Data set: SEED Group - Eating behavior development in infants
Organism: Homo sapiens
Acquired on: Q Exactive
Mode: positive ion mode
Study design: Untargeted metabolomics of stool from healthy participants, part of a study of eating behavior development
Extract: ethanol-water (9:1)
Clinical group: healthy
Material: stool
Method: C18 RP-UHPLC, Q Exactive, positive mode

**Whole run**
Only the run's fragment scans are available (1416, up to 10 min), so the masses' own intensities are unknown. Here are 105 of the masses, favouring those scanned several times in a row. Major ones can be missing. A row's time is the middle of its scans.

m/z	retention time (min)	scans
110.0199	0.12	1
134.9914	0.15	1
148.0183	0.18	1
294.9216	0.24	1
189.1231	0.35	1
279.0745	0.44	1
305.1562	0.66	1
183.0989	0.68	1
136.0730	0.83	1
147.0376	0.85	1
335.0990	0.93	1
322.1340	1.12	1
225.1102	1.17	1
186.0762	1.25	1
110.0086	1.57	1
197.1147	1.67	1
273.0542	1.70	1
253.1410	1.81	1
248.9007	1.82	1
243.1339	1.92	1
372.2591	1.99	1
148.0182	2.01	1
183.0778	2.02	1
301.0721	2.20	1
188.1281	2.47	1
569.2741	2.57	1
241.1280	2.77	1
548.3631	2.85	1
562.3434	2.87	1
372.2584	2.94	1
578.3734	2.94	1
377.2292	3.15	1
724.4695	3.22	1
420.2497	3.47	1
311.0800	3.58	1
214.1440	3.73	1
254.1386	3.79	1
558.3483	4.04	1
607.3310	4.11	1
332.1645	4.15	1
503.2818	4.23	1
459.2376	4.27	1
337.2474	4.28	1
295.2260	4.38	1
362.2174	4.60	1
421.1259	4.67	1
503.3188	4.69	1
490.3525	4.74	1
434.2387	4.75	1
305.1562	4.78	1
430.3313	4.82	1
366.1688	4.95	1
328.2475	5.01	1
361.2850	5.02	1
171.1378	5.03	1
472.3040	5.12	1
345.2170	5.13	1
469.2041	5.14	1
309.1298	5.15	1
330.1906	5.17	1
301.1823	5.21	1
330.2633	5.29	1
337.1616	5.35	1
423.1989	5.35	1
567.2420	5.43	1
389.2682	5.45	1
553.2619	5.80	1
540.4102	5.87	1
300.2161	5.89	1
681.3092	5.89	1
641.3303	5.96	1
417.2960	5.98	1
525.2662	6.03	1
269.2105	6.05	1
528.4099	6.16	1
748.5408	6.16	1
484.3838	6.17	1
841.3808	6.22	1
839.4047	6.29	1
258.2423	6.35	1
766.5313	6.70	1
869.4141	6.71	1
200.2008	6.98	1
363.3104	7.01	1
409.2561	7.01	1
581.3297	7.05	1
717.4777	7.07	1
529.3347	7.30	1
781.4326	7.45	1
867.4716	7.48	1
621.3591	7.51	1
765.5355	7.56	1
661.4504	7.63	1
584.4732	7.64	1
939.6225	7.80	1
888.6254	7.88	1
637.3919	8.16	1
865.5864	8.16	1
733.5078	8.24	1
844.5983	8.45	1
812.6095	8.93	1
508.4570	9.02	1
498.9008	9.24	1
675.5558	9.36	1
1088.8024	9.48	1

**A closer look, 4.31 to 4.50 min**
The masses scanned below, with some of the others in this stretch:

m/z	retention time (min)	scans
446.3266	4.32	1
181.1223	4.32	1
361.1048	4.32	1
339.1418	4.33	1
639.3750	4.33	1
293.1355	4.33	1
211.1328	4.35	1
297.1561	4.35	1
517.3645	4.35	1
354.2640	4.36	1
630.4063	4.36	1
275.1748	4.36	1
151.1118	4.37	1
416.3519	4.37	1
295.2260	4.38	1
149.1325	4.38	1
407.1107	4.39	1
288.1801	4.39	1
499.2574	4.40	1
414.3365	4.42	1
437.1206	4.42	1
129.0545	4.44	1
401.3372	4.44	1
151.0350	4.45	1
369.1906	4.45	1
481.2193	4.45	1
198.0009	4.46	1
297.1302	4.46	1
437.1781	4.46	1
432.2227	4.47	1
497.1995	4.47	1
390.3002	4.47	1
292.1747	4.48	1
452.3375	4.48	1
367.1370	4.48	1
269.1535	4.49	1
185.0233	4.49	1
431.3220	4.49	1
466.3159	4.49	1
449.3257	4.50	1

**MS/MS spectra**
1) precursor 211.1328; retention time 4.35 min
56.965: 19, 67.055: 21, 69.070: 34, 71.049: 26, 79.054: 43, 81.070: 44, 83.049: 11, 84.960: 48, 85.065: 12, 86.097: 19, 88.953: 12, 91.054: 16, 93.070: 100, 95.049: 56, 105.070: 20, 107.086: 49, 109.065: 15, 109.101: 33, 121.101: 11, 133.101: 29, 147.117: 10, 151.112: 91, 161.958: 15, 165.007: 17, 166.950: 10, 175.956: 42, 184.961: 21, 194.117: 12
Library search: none. No confident formula. Precursor loses C2H4O2 to 151.112, CH2O2 + H2O to 147.117. By mass alone: 151.112 C10H15O+, 147.117 C11H15+, 121.101 C9H13+, 109.101 C8H13+, 109.065 C7H9O+, 107.086 C8H11+, 105.070 C8H9+, 95.049 C6H7O+, 93.070 C7H9+, 91.054 C7H7+, 86.097 C5H12N+, 85.065 C5H9O+, 83.049 C5H7O+, 81.070 C6H9+, 79.054 C6H7+, 71.049 C4H7O+, 69.070 C5H9+, 67.055 C5H7+.

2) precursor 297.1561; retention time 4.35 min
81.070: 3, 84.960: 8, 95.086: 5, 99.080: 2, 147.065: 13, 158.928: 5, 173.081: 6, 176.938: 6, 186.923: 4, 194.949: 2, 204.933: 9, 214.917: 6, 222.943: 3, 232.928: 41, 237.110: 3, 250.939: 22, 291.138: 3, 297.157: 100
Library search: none. No confident formula. By mass alone: 95.086 C7H11+, 81.070 C6H9+.

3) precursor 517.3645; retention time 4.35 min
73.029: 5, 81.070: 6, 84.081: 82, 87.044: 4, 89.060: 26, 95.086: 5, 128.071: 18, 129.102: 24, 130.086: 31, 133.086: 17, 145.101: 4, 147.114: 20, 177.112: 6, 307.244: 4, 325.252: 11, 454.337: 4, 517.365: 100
Ion formula probably C30H49N2O5+. Estimated probability 0.68.
Assigned peaks:
73.029: C3H5O2+
81.070: C6H9+
84.081: C5H10N+
87.044: C4H7O2+
95.086: C7H11+
128.071: C6H10NO2+
129.102: C6H13N2O+
130.086: C6H12NO2+
145.101: C11H13+
325.252: C23H33O+
517.365: C30H49N2O5+ precursor
Possible structures for C30H48N2O5 [M+H]+ (probability):
CC(CCC(=O)NC(CCCCN)C(=O)O)C1CCC2C3CCC4CC(=O)CCC4(C)C3CC(=O)C12C (in silico) (10%)
CC(CCC(=O)NC(CCCCN)C(=O)O)C1CCC2C3C(=O)CC4CCCCC4(C)C3CC(=O)C12C (in silico) (4%)
none of these (86%)

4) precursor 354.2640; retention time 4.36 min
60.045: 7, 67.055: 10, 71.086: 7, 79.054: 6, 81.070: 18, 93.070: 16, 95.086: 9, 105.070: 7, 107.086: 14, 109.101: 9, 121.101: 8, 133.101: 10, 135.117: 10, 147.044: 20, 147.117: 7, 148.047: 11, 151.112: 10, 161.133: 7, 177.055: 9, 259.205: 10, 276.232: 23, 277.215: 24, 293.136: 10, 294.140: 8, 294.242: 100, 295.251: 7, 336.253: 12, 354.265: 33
Ion formula C20H36NO4+; adduct and structure open. Estimated probability 1.00.
Assigned peaks:
60.045: C2H6NO+
67.055: C5H7+
71.086: C5H11+
79.054: C6H7+
81.070: C6H9+
93.070: C7H9+
95.086: C7H11+
105.070: C8H9+
107.086: C8H11+
109.101: C8H13+
121.101: C9H13+
135.117: C10H15+
147.044: C9H7O2+
147.117: C11H15+
151.112: C10H15O+
161.133: C12H17+
177.055: C10H9O3+
259.205: C18H27O+
276.232: C18H30NO+ (loss of C2H6O3)
277.215: C18H29O2+ (loss of C2H7NO2)
294.242: C18H32NO2+ (loss of C2H4O2)
336.253: C20H34NO3+ (loss of H2O)
354.265: C20H36NO4+ precursor

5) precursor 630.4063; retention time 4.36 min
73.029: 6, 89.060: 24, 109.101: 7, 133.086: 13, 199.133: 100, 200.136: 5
Ion formula probably C29H60NO13+. Estimated probability 0.54.
Assigned peaks:
73.029: C3H5O2+
89.060: C4H9O2+
109.101: C8H13+
199.133: C11H19O3+

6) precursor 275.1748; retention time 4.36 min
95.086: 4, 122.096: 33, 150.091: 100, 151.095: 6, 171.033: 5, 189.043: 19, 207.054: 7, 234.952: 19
Ion formula probably C16H23N2O2+. Estimated probability 0.63.
Assigned peaks:
95.086: C7H11+
122.096: C8H12N+
150.091: C9H12NO+

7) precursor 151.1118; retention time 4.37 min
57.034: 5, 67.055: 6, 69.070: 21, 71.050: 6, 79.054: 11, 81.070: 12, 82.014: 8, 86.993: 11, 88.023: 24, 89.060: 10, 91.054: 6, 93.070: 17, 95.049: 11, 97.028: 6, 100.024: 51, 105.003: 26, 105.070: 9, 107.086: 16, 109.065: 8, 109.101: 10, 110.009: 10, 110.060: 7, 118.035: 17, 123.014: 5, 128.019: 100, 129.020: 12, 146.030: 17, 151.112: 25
Ion formula C10H15O+; adduct and structure open. Some main peaks are unassigned, so the spectrum may be mixed.

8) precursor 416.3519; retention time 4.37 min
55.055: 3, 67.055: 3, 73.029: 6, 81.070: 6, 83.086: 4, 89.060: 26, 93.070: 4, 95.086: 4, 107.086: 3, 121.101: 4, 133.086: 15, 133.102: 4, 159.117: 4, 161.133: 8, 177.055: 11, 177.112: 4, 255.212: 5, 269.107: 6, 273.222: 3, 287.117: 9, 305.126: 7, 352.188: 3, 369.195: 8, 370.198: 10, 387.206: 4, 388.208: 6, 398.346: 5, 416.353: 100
Ion formula C27H46NO2+; adduct and structure open. Another ion of the same compound would help confirm this. Estimated probability 0.91.
Assigned peaks:
55.055: C4H7+
67.055: C5H7+
73.029: C3H5O2+
81.070: C6H9+
83.086: C6H11+
93.070: C7H9+
95.086: C7H11+
107.086: C8H11+
121.101: C9H13+
159.117: C12H15+
161.133: C12H17+
255.212: C19H27+
273.222: C19H29O+
416.353: C27H46NO2+ precursor

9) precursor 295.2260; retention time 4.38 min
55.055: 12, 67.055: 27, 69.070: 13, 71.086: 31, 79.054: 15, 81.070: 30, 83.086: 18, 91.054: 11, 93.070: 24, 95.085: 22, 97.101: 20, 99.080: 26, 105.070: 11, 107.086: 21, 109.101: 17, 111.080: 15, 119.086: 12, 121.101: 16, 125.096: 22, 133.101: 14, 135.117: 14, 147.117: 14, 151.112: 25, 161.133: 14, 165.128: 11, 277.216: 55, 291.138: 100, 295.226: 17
Ion formula C18H31O3+; adduct and structure open. Estimated probability 1.00.
Assigned peaks:
55.055: C4H7+
67.055: C5H7+
69.070: C5H9+
71.086: C5H11+
79.054: C6H7+
81.070: C6H9+
83.086: C6H11+
91.054: C7H7+
93.070: C7H9+
95.085: C7H11+
97.101: C7H13+
99.080: C6H11O+
105.070: C8H9+
107.086: C8H11+
109.101: C8H13+
111.080: C7H11O+
119.086: C9H11+
121.101: C9H13+
125.096: C8H13O+
135.117: C10H15+
147.117: C11H15+
151.112: C10H15O+
161.133: C12H17+
165.128: C11H17O+
277.216: C18H29O2+ (loss of H2O)
295.226: C18H31O3+ precursor

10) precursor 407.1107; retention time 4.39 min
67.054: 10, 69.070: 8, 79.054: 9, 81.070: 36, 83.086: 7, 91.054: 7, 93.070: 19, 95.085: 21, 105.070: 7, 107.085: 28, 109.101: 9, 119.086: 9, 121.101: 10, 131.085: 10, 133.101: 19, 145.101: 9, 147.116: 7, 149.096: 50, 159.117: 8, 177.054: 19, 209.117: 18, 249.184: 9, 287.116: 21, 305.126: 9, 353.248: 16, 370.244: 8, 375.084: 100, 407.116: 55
Ion formula probably C21H20NaO7+. Estimated probability 0.57.
Assigned peaks:
67.054: C5H7+
69.070: C5H9+
79.054: C6H7+
81.070: C6H9+
83.086: C6H11+
91.054: C7H7+
93.070: C7H9+
95.085: C7H11+
105.070: C8H9+
107.085: C8H11+
109.101: C8H13+
119.086: C9H11+
121.101: C9H13+
131.085: C10H11+
145.101: C11H13+
147.116: C11H15+
149.096: C10H13O+
159.117: C12H15+
177.054: C10H9O3+
375.084: C20H16NaO6+ (loss of CH4O)

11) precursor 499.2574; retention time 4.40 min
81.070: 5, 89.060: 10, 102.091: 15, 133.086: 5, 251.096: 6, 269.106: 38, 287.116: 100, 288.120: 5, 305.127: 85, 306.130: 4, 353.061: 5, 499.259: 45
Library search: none. No confident formula. By mass alone: 102.091 C5H12NO+, 89.060 C4H9O2+.

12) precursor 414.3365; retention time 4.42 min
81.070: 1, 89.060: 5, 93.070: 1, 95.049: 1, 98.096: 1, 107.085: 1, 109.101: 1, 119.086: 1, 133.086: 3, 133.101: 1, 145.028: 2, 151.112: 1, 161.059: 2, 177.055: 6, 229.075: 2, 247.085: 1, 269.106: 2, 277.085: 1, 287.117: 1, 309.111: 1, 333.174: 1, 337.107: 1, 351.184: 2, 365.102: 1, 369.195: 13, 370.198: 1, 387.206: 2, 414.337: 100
Ion formula C27H44NO2+; adduct and structure open. This scan alone may not settle the call.

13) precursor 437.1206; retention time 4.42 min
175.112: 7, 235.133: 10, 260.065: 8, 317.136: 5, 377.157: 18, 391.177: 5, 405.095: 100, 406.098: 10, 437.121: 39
Ion formula probably C22H22NaO8+. Estimated probability 0.87.
Assigned peaks:
175.112: C12H15O+
235.133: C14H19O3+
405.095: C21H18NaO7+ (loss of CH4O)
437.121: C22H22NaO8+ precursor

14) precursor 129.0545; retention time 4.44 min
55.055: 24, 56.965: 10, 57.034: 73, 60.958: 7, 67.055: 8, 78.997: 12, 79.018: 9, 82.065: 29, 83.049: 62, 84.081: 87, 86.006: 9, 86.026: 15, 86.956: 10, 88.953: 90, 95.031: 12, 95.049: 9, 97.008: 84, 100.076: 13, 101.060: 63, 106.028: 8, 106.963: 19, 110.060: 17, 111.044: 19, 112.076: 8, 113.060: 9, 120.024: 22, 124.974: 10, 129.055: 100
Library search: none. No confident formula. Precursor loses H2O to 111.044, CO to 101.060, CH2O2 to 83.049, C2H2O3 to 55.055. By mass alone: 113.060 C6H9O2+, 111.044 C6H7O2+, 101.060 C5H9O2+, 95.049 C6H7O+, 83.049 C5H7O+, 67.055 C5H7+, 57.034 C3H5O+, 55.055 C4H7+.

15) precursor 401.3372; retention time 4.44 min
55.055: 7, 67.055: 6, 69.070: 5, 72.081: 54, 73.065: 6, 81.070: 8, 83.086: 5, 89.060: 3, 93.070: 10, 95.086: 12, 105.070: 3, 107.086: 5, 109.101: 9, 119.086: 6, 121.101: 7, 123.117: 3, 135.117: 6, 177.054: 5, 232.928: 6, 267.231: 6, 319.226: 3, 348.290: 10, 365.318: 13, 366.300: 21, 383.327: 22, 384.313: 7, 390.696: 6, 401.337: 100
Likely formula C22H44N2O4 ([M+H]+, ion C22H45N2O4+). Estimated probability 0.94.
Assigned peaks:
55.055: C4H7+
67.055: C5H7+
69.070: C5H9+
72.081: C4H10N+
73.065: C4H9O+
81.070: C6H9+
83.086: C6H11+
93.070: C7H9+
95.086: C7H11+
105.070: C8H9+
107.086: C8H11+
109.101: C8H13+
119.086: C9H11+
121.101: C9H13+
123.117: C9H15+
135.117: C10H15+
267.231: C17H31O2+
348.290: C22H38NO2+ (loss of 2 H2O + NH3)
366.300: C22H40NO3+ (loss of H2O + NH3)
383.327: C22H43N2O3+ (loss of H2O)
401.337: C22H45N2O4+ precursor

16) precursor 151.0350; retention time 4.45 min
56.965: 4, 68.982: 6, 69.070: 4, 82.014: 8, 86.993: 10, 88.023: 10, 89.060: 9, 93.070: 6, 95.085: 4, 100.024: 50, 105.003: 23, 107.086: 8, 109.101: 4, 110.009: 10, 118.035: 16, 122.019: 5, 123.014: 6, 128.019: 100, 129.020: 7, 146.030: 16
Likely magnesium adduct ion: MgC5H7N2O2+. Estimated probability 0.79.

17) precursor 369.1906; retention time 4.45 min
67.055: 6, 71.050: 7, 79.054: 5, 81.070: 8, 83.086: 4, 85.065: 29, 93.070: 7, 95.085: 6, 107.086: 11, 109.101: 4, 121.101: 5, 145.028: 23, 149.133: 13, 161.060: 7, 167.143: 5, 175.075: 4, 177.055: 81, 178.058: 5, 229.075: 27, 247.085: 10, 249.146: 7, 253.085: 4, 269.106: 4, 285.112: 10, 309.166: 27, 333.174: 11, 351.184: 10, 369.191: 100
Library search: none. No confident formula. By mass alone: 167.143 C11H19O+, 149.133 C11H17+, 121.101 C9H13+, 107.086 C8H11+, 95.085 C7H11+, 93.070 C7H9+, 85.065 C5H9O+, 81.070 C6H9+, 79.054 C6H7+, 71.050 C4H7O+, 67.055 C5H7+.

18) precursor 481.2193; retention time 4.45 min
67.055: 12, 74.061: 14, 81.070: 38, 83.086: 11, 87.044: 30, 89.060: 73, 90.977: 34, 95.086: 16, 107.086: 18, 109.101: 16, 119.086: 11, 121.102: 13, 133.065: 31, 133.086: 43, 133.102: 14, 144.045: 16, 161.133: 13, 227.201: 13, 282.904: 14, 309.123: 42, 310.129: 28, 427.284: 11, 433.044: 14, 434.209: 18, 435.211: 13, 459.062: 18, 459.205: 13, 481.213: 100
Ion formula probably C26H34NaO7+. Another ion of the same compound would help confirm this. Estimated probability 0.66.
Assigned peaks:
67.055: C5H7+
81.070: C6H9+
83.086: C6H11+
87.044: C4H7O2+
95.086: C7H11+
107.086: C8H11+
109.101: C8H13+
119.086: C9H11+
121.102: C9H13+
133.065: C9H9O+
161.133: C12H17+
227.201: C14H27O2+
434.209: C25H31NaO5+•

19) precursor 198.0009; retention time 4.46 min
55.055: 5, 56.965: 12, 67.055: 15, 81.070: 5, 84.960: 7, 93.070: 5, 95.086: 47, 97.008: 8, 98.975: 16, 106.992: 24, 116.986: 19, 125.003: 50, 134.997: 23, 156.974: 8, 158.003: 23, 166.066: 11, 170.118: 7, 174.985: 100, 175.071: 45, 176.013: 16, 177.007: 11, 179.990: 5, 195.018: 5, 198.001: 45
Likely calcium adduct ion: CaC5H8N3OS+. Estimated probability 0.56.

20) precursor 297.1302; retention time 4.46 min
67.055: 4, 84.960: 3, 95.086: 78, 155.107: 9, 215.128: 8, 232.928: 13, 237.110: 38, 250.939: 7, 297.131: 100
Likely formula C13H22O6 ([M+Na]+, ion C13H22NaO6+). Estimated probability 0.97.
Assigned peaks:
67.055: C5H7+
95.086: C7H11+
155.107: C9H15O2+
215.128: C11H19O4+ (loss of C2H3NaO2)
237.110: C11H18NaO4+ (loss of C2H4O2)
297.131: C13H22NaO6+ precursor
Possible structures for C13H22O6 [M+Na]+ (probability):
2,2-bis(acetyloxymethyl)pentyl acetate, CCCC(COC(C)=O)(COC(C)=O)COC(C)=O (14%)
4,7-diacetyloxyheptyl acetate, CC(=O)OCCCC(CCCOC(C)=O)OC(C)=O (6%)
(3,5-diacetyloxy-2,4-dimethylpentyl) acetate, CC(=O)OCC(C)C(OC(C)=O)C(C)COC(C)=O (6%)
CCCCC(OC(C)=O)C(COC(C)=O)OC(C)=O (in silico) (6%)
none of these (68%)

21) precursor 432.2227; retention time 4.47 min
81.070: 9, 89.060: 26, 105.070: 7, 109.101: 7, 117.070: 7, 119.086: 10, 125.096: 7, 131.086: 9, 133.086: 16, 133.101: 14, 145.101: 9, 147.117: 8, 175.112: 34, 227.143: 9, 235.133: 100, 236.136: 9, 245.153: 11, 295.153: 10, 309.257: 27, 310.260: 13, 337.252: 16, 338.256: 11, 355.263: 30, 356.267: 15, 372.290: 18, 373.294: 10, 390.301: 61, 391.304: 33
Ion formula probably C20H34NO9+. Some main peaks are unassigned, so the spectrum may be mixed.

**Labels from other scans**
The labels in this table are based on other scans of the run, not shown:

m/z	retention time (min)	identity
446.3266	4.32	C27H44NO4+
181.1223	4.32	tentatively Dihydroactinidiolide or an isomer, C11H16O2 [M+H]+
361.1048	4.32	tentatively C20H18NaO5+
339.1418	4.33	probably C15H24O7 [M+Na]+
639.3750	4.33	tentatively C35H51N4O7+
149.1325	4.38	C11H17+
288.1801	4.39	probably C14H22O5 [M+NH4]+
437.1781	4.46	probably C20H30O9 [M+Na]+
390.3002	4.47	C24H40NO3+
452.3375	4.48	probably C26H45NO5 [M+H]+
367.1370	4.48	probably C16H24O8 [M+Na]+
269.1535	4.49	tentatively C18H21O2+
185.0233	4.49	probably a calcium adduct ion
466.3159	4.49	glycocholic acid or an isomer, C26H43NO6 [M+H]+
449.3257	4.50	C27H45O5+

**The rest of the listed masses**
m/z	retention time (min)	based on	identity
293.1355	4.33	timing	probably [M+Na]+ of the molecule that gives 288.1801 (C14H22O5)
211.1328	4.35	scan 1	unlabelled
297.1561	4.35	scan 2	unlabelled
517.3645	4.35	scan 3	tentatively C30H49N2O5+
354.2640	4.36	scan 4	C20H36NO4+
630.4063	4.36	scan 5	tentatively C29H60NO13+
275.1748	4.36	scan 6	tentatively C16H23N2O2+
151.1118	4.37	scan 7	probably C10H15O+ (the spectrum may be mixed)
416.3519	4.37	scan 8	probably C27H46NO2+
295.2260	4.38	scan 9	C18H31O3+
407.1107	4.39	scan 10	tentatively C21H20NaO7+
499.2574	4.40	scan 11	unlabelled
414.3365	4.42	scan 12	probably C27H44NO2+
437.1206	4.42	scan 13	tentatively C22H22NaO8+
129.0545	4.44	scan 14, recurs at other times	unlabelled (perhaps background, or a peak's tail)
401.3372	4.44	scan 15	probably C22H44N2O4 [M+H]+
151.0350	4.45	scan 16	probably a magnesium adduct ion
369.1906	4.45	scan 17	unlabelled
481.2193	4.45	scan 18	tentatively C26H34NaO7+
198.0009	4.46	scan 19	probably a calcium adduct ion
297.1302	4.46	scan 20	probably C13H22O6 [M+Na]+
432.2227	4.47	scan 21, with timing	probably [M+NH4]+ of the molecule that gives 437.1781 (C20H30O9)
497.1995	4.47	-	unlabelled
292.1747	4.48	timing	probably [M+NH4]+ of the molecule that gives 297.1302 (C13H22O6)
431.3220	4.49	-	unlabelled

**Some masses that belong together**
- At 4.39 min, 2 masses probably come from one molecule, C14H22O5: 288.1801 [M+NH4]+ and 293.1355 [M+Na]+.
- At 4.46 min, 2 masses probably come from one molecule, C13H22O6: 297.1302 [M+Na]+ and 292.1747 [M+NH4]+.
- At 4.46 min, 2 masses probably come from one molecule, C20H30O9: 437.1781 [M+Na]+ and 432.2227 [M+NH4]+.